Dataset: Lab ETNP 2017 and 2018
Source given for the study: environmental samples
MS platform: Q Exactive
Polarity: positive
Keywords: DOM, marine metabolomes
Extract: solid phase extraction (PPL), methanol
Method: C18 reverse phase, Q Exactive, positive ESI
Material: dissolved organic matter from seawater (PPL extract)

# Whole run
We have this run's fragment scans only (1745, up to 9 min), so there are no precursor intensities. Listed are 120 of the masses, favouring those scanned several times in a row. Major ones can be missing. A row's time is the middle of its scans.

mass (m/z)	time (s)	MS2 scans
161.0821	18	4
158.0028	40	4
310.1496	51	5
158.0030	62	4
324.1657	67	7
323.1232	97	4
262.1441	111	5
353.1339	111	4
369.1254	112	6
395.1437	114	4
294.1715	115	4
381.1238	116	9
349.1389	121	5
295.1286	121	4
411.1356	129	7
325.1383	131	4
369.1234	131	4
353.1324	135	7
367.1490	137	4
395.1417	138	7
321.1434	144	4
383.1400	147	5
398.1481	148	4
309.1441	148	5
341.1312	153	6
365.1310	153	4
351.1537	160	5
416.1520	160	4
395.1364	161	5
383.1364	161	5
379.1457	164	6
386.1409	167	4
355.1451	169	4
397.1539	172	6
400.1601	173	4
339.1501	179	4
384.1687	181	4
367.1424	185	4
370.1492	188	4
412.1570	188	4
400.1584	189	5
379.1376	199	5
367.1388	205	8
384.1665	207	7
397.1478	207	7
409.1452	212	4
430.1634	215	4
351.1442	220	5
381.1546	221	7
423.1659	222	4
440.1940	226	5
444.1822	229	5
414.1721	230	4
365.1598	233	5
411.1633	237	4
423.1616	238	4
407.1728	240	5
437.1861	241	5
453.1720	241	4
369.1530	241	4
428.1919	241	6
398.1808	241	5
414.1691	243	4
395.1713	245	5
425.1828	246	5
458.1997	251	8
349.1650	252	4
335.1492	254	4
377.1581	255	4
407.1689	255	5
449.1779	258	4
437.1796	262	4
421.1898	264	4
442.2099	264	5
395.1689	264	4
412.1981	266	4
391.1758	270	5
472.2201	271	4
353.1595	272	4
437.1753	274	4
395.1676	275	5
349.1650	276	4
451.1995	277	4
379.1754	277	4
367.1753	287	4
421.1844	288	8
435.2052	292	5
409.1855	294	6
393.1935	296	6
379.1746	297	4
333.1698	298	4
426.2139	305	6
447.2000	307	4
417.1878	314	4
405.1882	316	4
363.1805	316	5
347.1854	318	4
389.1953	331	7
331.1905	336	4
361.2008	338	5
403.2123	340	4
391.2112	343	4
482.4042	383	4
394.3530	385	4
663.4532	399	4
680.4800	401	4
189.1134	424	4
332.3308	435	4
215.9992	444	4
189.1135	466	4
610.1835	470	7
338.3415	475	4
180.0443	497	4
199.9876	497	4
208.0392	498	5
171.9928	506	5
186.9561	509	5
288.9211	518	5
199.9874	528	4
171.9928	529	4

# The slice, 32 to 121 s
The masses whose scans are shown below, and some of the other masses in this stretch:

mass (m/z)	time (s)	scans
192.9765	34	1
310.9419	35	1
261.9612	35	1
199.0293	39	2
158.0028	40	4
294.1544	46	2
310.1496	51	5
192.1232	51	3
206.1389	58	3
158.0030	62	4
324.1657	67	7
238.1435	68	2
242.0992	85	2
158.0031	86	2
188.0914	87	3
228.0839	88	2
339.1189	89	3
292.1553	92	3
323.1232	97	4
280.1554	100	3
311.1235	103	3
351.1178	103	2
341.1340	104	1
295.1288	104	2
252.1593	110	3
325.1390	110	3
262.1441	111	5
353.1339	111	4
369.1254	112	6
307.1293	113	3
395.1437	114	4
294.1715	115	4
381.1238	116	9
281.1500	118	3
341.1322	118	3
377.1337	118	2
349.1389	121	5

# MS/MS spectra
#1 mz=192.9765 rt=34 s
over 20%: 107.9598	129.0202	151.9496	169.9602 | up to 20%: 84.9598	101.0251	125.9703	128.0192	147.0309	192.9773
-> Likely calcium adduct ion: CaC3H4N3O3Na+.

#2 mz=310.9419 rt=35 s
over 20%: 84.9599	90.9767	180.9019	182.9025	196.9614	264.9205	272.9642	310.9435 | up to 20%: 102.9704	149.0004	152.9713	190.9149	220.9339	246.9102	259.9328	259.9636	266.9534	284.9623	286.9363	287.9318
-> Reads as inorganic or metal-containing ion.

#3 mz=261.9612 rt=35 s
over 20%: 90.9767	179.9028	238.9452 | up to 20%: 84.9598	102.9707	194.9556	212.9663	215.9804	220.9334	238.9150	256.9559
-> Reads as inorganic or metal-containing ion.

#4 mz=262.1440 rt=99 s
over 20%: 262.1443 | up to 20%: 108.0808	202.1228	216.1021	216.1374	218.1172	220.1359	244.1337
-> The ion is C15H20NO3+.
Peak assignments:
- 108.0808 = C7H10N+
- 202.1228 = C13H16NO+ (C2H4O2 lost)
- 216.1021 = C13H14NO2+ (C2H6O lost)
- 216.1374 = C14H18NO+ (CH2O2 lost)
- 218.1172 = C13H16NO2+ (C2H4O lost)
- 244.1337 = C15H18NO2+ (H2O lost)
- 262.1443 = C15H20NO3+ precursor

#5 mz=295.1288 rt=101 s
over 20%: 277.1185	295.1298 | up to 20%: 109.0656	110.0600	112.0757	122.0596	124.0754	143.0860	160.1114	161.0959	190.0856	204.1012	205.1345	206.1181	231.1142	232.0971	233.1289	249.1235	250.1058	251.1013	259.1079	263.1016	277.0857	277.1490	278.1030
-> The ion is C14H19N2O5+.
Peak assignments:
- 109.0656 = C7H9O+
- 110.0600 = C6H8NO+
- 112.0757 = C6H10NO+
- 122.0596 = C7H8NO+
- 124.0754 = C7H10NO+
- 143.0860 = C11H11+
- 160.1114 = C11H14N+
- 161.0959 = C11H13O+
- 190.0856 = C11H12NO2+
- 204.1012 = C12H14NO2+ (C2H5NO3 lost)
- 205.1345 = C12H17N2O+ (C2H2O4 lost)
- 206.1181 = C12H16NO2+ (C2H3NO3 lost)
- 232.0971 = C13H14NO3+ (CH5NO2 lost)
- 233.1289 = C13H17N2O2+ (CH2O3 lost)
- 249.1235 = C13H17N2O3+ (CH2O2 lost)
- 259.1079 = C14H15N2O3+ (2 H2O lost)
- 263.1016 = C13H15N2O4+ (CH4O lost)
- 277.1185 = C14H17N2O4+ (H2O lost)
- 278.1030 = C14H16NO5+ (NH3 lost)
- 295.1298 = C14H19N2O5+ precursor

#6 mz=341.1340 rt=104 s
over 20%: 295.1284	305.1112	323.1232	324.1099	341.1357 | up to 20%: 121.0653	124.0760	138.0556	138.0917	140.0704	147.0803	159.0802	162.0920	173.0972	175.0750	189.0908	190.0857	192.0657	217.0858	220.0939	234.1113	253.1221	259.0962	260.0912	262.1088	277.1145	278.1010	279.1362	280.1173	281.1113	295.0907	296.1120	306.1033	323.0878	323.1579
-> The ion is C15H21N2O7+.
Peak assignments:
- 121.0653 = C8H9O+
- 124.0760 = C7H10NO+
- 138.0556 = C7H8NO2+
- 138.0917 = C8H12NO+
- 140.0704 = C7H10NO2+
- 147.0803 = C10H11O+
- 159.0802 = C11H11O+
- 162.0920 = C10H12NO+
- 175.0750 = C11H11O2+
- 189.0908 = C12H13O2+
- 190.0857 = C11H12NO2+
- 192.0657 = C10H10NO3+
- 217.0858 = C13H13O3+
- 260.0912 = C14H14NO4+
- 278.1010 = C14H16NO5+ (CH5NO2 lost)
- 280.1173 = C14H18NO5+ (CH3NO2 lost)
- 295.1284 = C14H19N2O5+ (CH2O2 lost)
- 296.1120 = C14H18NO6+ (CH3NO lost)
- 323.1232 = C15H19N2O6+ (H2O lost)
- 341.1357 = C15H21N2O7+ precursor

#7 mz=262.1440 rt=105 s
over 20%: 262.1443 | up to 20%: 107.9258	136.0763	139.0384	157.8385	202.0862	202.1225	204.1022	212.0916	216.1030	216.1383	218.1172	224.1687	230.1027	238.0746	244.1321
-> The ion is C15H20NO3+.
Peak assignments:
- 136.0763 = C8H10NO+
- 139.0384 = C7H7O3+
- 202.0862 = C12H12NO2+ (C3H8O lost)
- 202.1225 = C13H16NO+ (C2H4O2 lost)
- 204.1022 = C12H14NO2+ (C3H6O lost)
- 216.1383 = C14H18NO+ (CH2O2 lost)
- 218.1172 = C13H16NO2+ (C2H4O lost)
- 244.1321 = C15H18NO2+ (H2O lost)
- 262.1443 = C15H20NO3+ precursor

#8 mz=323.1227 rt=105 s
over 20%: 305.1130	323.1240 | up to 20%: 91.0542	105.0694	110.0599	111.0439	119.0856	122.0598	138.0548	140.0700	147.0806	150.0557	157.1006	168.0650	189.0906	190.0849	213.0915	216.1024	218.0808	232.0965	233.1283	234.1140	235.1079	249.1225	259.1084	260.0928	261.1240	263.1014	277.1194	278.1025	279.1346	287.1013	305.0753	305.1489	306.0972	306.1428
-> The ion is C15H19N2O6+.
Peak assignments:
- 91.0542 = C7H7+
- 105.0694 = C8H9+
- 110.0599 = C6H8NO+
- 111.0439 = C6H7O2+
- 119.0856 = C9H11+
- 122.0598 = C7H8NO+
- 138.0548 = C7H8NO2+
- 140.0700 = C7H10NO2+
- 147.0806 = C10H11O+
- 150.0557 = C8H8NO2+
- 157.1006 = C12H13+
- 168.0650 = C8H10NO3+
- 189.0906 = C12H13O2+
- 213.0915 = C14H13O2+
- 216.1024 = C13H14NO2+
- 218.0808 = C12H12NO3+
- 232.0965 = C13H14NO3+ (C2H5NO3 lost)
- 233.1283 = C13H17N2O2+ (C2H2O4 lost)
- 235.1079 = C12H15N2O3+ (C3H4O3 lost)
- 249.1225 = C13H17N2O3+ (C2H2O3 lost)
- 259.1084 = C14H15N2O3+ (CH2O2 + H2O lost)
- 260.0928 = C14H14NO4+ (CH5NO2 lost)
- 261.1240 = C14H17N2O3+ (CH2O3 lost)
- 263.1014 = C13H15N2O4+ (C2H4O2 lost)
- 277.1194 = C14H17N2O4+ (CH2O2 lost)
- 278.1025 = C14H16NO5+ (CH3NO lost)
- 279.1346 = C14H19N2O4+ (CO2 lost)
- 287.1013 = C15H15N2O4+ (2 H2O lost)
- 305.1130 = C15H17N2O5+ (H2O lost)
- 306.0972 = C15H16NO6+ (NH3 lost)
- 323.1240 = C15H19N2O6+ precursor

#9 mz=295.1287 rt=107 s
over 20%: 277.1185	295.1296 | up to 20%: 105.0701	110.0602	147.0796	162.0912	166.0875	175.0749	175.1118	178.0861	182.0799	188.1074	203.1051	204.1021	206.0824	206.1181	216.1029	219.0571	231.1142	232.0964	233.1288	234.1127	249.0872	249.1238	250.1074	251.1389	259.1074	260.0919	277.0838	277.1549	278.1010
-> The ion is C14H19N2O5+.
Peak assignments:
- 105.0701 = C8H9+
- 110.0602 = C6H8NO+
- 147.0796 = C10H11O+
- 162.0912 = C10H12NO+
- 175.0749 = C11H11O2+
- 175.1118 = C12H15O+
- 178.0861 = C10H12NO2+
- 188.1074 = C12H14NO+
- 204.1021 = C12H14NO2+ (C2H5NO3 lost)
- 206.1181 = C12H16NO2+ (C2H3NO3 lost)
- 232.0964 = C13H14NO3+ (CH5NO2 lost)
- 233.1288 = C13H17N2O2+ (CH2O3 lost)
- 234.1127 = C13H16NO3+ (CH3NO2 lost)
- 249.0872 = C12H13N2O4+ (C2H6O lost)
- 249.1238 = C13H17N2O3+ (CH2O2 lost)
- 250.1074 = C13H16NO4+ (CH3NO lost)
- 251.1389 = C13H19N2O3+ (CO2 lost)
- 259.1074 = C14H15N2O3+ (2 H2O lost)
- 260.0919 = C14H14NO4+ (H2O + NH3 lost)
- 277.1185 = C14H17N2O4+ (H2O lost)
- 278.1010 = C14H16NO5+ (NH3 lost)
- 295.1296 = C14H19N2O5+ precursor

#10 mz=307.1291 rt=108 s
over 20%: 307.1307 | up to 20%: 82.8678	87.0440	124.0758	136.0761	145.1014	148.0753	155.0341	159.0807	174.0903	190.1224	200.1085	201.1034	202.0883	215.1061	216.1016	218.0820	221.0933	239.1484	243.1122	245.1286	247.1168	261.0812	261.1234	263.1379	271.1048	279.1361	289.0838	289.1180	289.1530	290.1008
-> The ion is C15H19N2O5+.
Peak assignments:
- 87.0440 = C4H7O2+
- 124.0758 = C7H10NO+
- 136.0761 = C8H10NO+
- 145.1014 = C11H13+
- 148.0753 = C9H10NO+
- 155.0341 = C7H7O4+
- 159.0807 = C11H11O+
- 190.1224 = C12H16NO+
- 215.1061 = C14H15O2+ (CH4N2O3 lost)
- 216.1016 = C13H14NO2+ (C2H5NO3 lost)
- 218.0820 = C12H12NO3+ (C3H7NO2 lost)
- 243.1122 = C14H15N2O2+ (CH2O2 + H2O lost)
- 245.1286 = C14H17N2O2+ (CH2O3 lost)
- 261.1234 = C14H17N2O3+ (CH2O2 lost)
- 263.1379 = C14H19N2O3+ (CO2 lost)
- 289.1180 = C15H17N2O4+ (H2O lost)
- 307.1307 = C15H19N2O5+ precursor

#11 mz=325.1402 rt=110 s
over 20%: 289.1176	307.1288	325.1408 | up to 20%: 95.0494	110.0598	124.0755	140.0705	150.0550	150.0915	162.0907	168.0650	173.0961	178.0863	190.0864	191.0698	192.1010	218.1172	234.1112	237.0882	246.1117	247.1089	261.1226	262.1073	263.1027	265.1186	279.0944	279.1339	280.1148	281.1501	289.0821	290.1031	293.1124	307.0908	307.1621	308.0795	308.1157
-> The ion is C15H21N2O6+.
Peak assignments:
- 95.0494 = C6H7O+
- 110.0598 = C6H8NO+
- 124.0755 = C7H10NO+
- 140.0705 = C7H10NO2+
- 150.0550 = C8H8NO2+
- 150.0915 = C9H12NO+
- 162.0907 = C10H12NO+
- 168.0650 = C8H10NO3+
- 173.0961 = C12H13O+
- 178.0863 = C10H12NO2+
- 190.0864 = C11H12NO2+
- 191.0698 = C11H11O3+
- 192.1010 = C11H14NO2+
- 218.1172 = C13H16NO2+
- 246.1117 = C14H16NO3+ (CH5NO3 lost)
- 261.1226 = C14H17N2O3+ (CH2O2 + H2O lost)
- 262.1073 = C14H16NO4+ (CH5NO2 lost)
- 263.1027 = C13H15N2O4+ (C2H6O2 lost)
- 265.1186 = C13H17N2O4+ (C2H4O2 lost)
- 279.1339 = C14H19N2O4+ (CH2O2 lost)
- 281.1501 = C14H21N2O4+ (CO2 lost)
- 289.1176 = C15H17N2O4+ (2 H2O lost)
- 290.1031 = C15H16NO5+ (H2O + NH3 lost)
- 293.1124 = C14H17N2O5+ (CH4O lost)
- 307.1288 = C15H19N2O5+ (H2O lost)
- 325.1408 = C15H21N2O6+ precursor

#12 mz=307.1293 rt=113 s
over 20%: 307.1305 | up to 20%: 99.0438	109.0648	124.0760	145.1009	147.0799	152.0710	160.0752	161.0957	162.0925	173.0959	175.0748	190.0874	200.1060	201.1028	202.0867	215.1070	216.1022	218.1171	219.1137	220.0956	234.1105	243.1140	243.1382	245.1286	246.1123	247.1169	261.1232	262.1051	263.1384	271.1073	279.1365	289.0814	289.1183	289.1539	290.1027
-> The ion is C15H19N2O5+.
Peak assignments:
- 99.0438 = C5H7O2+
- 109.0648 = C7H9O+
- 124.0760 = C7H10NO+
- 145.1009 = C11H13+
- 147.0799 = C10H11O+
- 152.0710 = C8H10NO2+
- 160.0752 = C10H10NO+
- 161.0957 = C11H13O+
- 173.0959 = C12H13O+
- 175.0748 = C11H11O2+
- 200.1060 = C13H14NO+
- 201.1028 = C12H13N2O+
- 202.0867 = C12H12NO2+
- 215.1070 = C14H15O2+ (CH4N2O3 lost)
- 216.1022 = C13H14NO2+ (C2H5NO3 lost)
- 218.1171 = C13H16NO2+ (C2H3NO3 lost)
- 219.1137 = C12H15N2O2+ (C3H4O3 lost)
- 245.1286 = C14H17N2O2+ (CH2O3 lost)
- 246.1123 = C14H16NO3+ (CH3NO2 lost)
- 261.1232 = C14H17N2O3+ (CH2O2 lost)
- 263.1384 = C14H19N2O3+ (CO2 lost)
- 271.1073 = C15H15N2O3+ (2 H2O lost)
- 289.1183 = C15H17N2O4+ (H2O lost)
- 290.1027 = C15H16NO5+ (NH3 lost)
- 307.1305 = C15H19N2O5+ precursor

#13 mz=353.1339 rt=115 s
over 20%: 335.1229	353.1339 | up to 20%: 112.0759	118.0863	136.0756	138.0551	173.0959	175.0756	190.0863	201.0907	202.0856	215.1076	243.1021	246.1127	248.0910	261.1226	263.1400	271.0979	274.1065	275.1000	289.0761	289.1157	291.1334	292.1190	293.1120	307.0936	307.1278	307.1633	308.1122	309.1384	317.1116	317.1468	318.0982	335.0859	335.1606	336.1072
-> Ion formula probably C16H21N2O7+.
Peak assignments:
- 112.0759 = C6H10NO+
- 118.0863 = C5H12NO2+
- 136.0756 = C8H10NO+
- 138.0551 = C7H8NO2+
- 173.0959 = C12H13O+
- 175.0756 = C11H11O2+
- 190.0863 = C11H12NO2+
- 201.0907 = C13H13O2+
- 202.0856 = C12H12NO2+
- 215.1076 = C14H15O2+
- 243.1021 = C15H15O3+
- 246.1127 = C14H16NO3+
- 248.0910 = C13H14NO4+
- 261.1226 = C14H17N2O3+ (C2H4O4 lost)
- 263.1400 = C14H19N2O3+ (C2H2O4 lost)
- 274.1065 = C15H16NO4+ (CH5NO3 lost)
- 275.1000 = C11H17NO7+•
- 289.1157 = C12H19NO7+•
- 291.1334 = C15H19N2O4+ (CH2O3 lost)
- 292.1190 = C15H18NO5+ (CH3NO2 lost)
- 293.1120 = C14H17N2O5+ (C2H4O2 lost)
- 307.0936 = C14H15N2O6+ (C2H6O lost)
- 307.1278 = C15H19N2O5+ (CH2O2 lost)
- 308.1122 = C15H18NO6+ (CH3NO lost)
- 318.0982 = C16H16NO6+ (H2O + NH3 lost)
- 335.1229 = C16H19N2O6+ (H2O lost)
- 336.1072 = C16H18NO7+ (NH3 lost)
- 353.1339 = C16H21N2O7+ precursor

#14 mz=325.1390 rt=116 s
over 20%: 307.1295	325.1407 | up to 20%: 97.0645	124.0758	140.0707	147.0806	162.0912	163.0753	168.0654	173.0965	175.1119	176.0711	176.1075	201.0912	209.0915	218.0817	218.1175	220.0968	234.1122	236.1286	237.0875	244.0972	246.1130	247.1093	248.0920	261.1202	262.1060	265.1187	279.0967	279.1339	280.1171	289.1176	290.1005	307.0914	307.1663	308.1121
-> The ion is C15H21N2O6+.
Peak assignments:
- 97.0645 = C6H9O+
- 124.0758 = C7H10NO+
- 140.0707 = C7H10NO2+
- 147.0806 = C10H11O+
- 162.0912 = C10H12NO+
- 163.0753 = C10H11O2+
- 168.0654 = C8H10NO3+
- 173.0965 = C12H13O+
- 175.1119 = C12H15O+
- 176.0711 = C10H10NO2+
- 176.1075 = C11H14NO+
- 201.0912 = C13H13O2+
- 209.0915 = C10H13N2O3+
- 218.0817 = C12H12NO3+
- 218.1175 = C13H16NO2+
- 220.0968 = C12H14NO3+
- 234.1122 = C13H16NO3+ (C2H5NO3 lost)
- 236.1286 = C13H18NO3+ (C2H3NO3 lost)
- 237.0875 = C11H13N2O4+ (C4H8O2 lost)
- 244.0972 = C14H14NO3+
- 246.1130 = C14H16NO3+ (CH5NO3 lost)
- 248.0920 = C13H14NO4+ (C2H7NO2 lost)
- 265.1187 = C13H17N2O4+ (C2H4O2 lost)
- 279.0967 = C13H15N2O5+ (C2H6O lost)
- 279.1339 = C14H19N2O4+ (CH2O2 lost)
- 280.1171 = C14H18NO5+ (CH3NO lost)
- 289.1176 = C15H17N2O4+ (2 H2O lost)
- 307.1295 = C15H19N2O5+ (H2O lost)
- 308.1121 = C15H18NO6+ (NH3 lost)
- 325.1407 = C15H21N2O6+ precursor

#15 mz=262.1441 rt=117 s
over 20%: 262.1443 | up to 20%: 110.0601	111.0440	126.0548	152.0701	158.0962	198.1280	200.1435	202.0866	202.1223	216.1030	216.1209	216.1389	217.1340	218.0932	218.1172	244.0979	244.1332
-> The ion is C15H20NO3+.
Peak assignments:
- 110.0601 = C6H8NO+
- 111.0440 = C6H7O2+
- 126.0548 = C6H8NO2+
- 152.0701 = C8H10NO2+
- 158.0962 = C11H12N+
- 198.1280 = C14H16N+ (CH2O2 + H2O lost)
- 200.1435 = C14H18N+ (CH2O3 lost)
- 202.0866 = C12H12NO2+ (C3H8O lost)
- 202.1223 = C13H16NO+ (C2H4O2 lost)
- 216.1389 = C14H18NO+ (CH2O2 lost)
- 218.0932 = C13H14O3+•
- 218.1172 = C13H16NO2+ (C2H4O lost)
- 244.1332 = C15H18NO2+ (H2O lost)
- 262.1443 = C15H20NO3+ precursor

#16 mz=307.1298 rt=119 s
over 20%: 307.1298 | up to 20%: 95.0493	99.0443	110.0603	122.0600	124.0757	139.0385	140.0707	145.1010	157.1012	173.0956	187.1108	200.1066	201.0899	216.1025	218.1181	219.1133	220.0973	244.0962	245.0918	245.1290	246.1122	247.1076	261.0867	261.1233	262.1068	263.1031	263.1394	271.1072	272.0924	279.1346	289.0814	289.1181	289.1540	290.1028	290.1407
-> The ion is C15H19N2O5+.
Peak assignments:
- 95.0493 = C6H7O+
- 99.0443 = C5H7O2+
- 110.0603 = C6H8NO+
- 122.0600 = C7H8NO+
- 124.0757 = C7H10NO+
- 139.0385 = C7H7O3+
- 140.0707 = C7H10NO2+
- 145.1010 = C11H13+
- 157.1012 = C12H13+
- 173.0956 = C12H13O+
- 187.1108 = C13H15O+
- 200.1066 = C13H14NO+
- 216.1025 = C13H14NO2+ (C2H5NO3 lost)
- 218.1181 = C13H16NO2+ (C2H3NO3 lost)
- 219.1133 = C12H15N2O2+ (C3H4O3 lost)
- 220.0973 = C12H14NO3+ (C3H5NO2 lost)
- 244.0962 = C14H14NO3+ (CH5NO2 lost)
- 245.0918 = C13H13N2O3+ (C2H6O2 lost)
- 245.1290 = C14H17N2O2+ (CH2O3 lost)
- 246.1122 = C14H16NO3+ (CH3NO2 lost)
- 247.1076 = C13H15N2O3+ (C2H4O2 lost)
- 261.0867 = C13H13N2O4+ (C2H6O lost)
- 261.1233 = C14H17N2O3+ (CH2O2 lost)
- 262.1068 = C14H16NO4+ (CH3NO lost)
- 263.1031 = C13H15N2O4+ (C2H4O lost)
- 263.1394 = C14H19N2O3+ (CO2 lost)
- 271.1072 = C15H15N2O3+ (2 H2O lost)
- 272.0924 = C15H14NO4+ (H2O + NH3 lost)
- 279.1346 = C14H19N2O4+ (CO lost)
- 289.1181 = C15H17N2O4+ (H2O lost)
- 290.1028 = C15H16NO5+ (NH3 lost)
- 307.1298 = C15H19N2O5+ precursor

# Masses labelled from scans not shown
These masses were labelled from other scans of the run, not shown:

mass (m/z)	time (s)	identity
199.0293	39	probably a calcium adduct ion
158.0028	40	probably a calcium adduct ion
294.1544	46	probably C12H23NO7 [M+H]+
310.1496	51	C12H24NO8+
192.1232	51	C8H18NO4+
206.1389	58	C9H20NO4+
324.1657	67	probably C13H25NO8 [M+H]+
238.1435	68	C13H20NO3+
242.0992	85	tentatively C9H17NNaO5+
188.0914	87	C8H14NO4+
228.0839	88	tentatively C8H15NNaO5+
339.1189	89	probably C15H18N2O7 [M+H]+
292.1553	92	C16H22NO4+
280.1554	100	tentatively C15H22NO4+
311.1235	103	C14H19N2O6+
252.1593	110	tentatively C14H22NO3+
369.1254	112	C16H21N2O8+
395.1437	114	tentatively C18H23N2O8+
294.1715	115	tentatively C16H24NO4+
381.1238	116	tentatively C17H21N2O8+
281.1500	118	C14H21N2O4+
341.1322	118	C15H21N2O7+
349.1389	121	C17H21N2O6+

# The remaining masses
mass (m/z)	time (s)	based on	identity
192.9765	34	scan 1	probably a calcium adduct ion
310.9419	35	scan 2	probably an inorganic or metal-containing ion
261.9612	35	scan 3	probably an inorganic or metal-containing ion
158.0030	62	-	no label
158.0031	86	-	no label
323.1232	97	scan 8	C15H19N2O6+
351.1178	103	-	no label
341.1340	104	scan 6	C15H21N2O7+
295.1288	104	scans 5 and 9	C14H19N2O5+
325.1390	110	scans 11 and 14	C15H21N2O6+
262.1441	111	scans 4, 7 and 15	C15H20NO3+
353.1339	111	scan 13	tentatively C16H21N2O7+
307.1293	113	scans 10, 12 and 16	C15H19N2O5+
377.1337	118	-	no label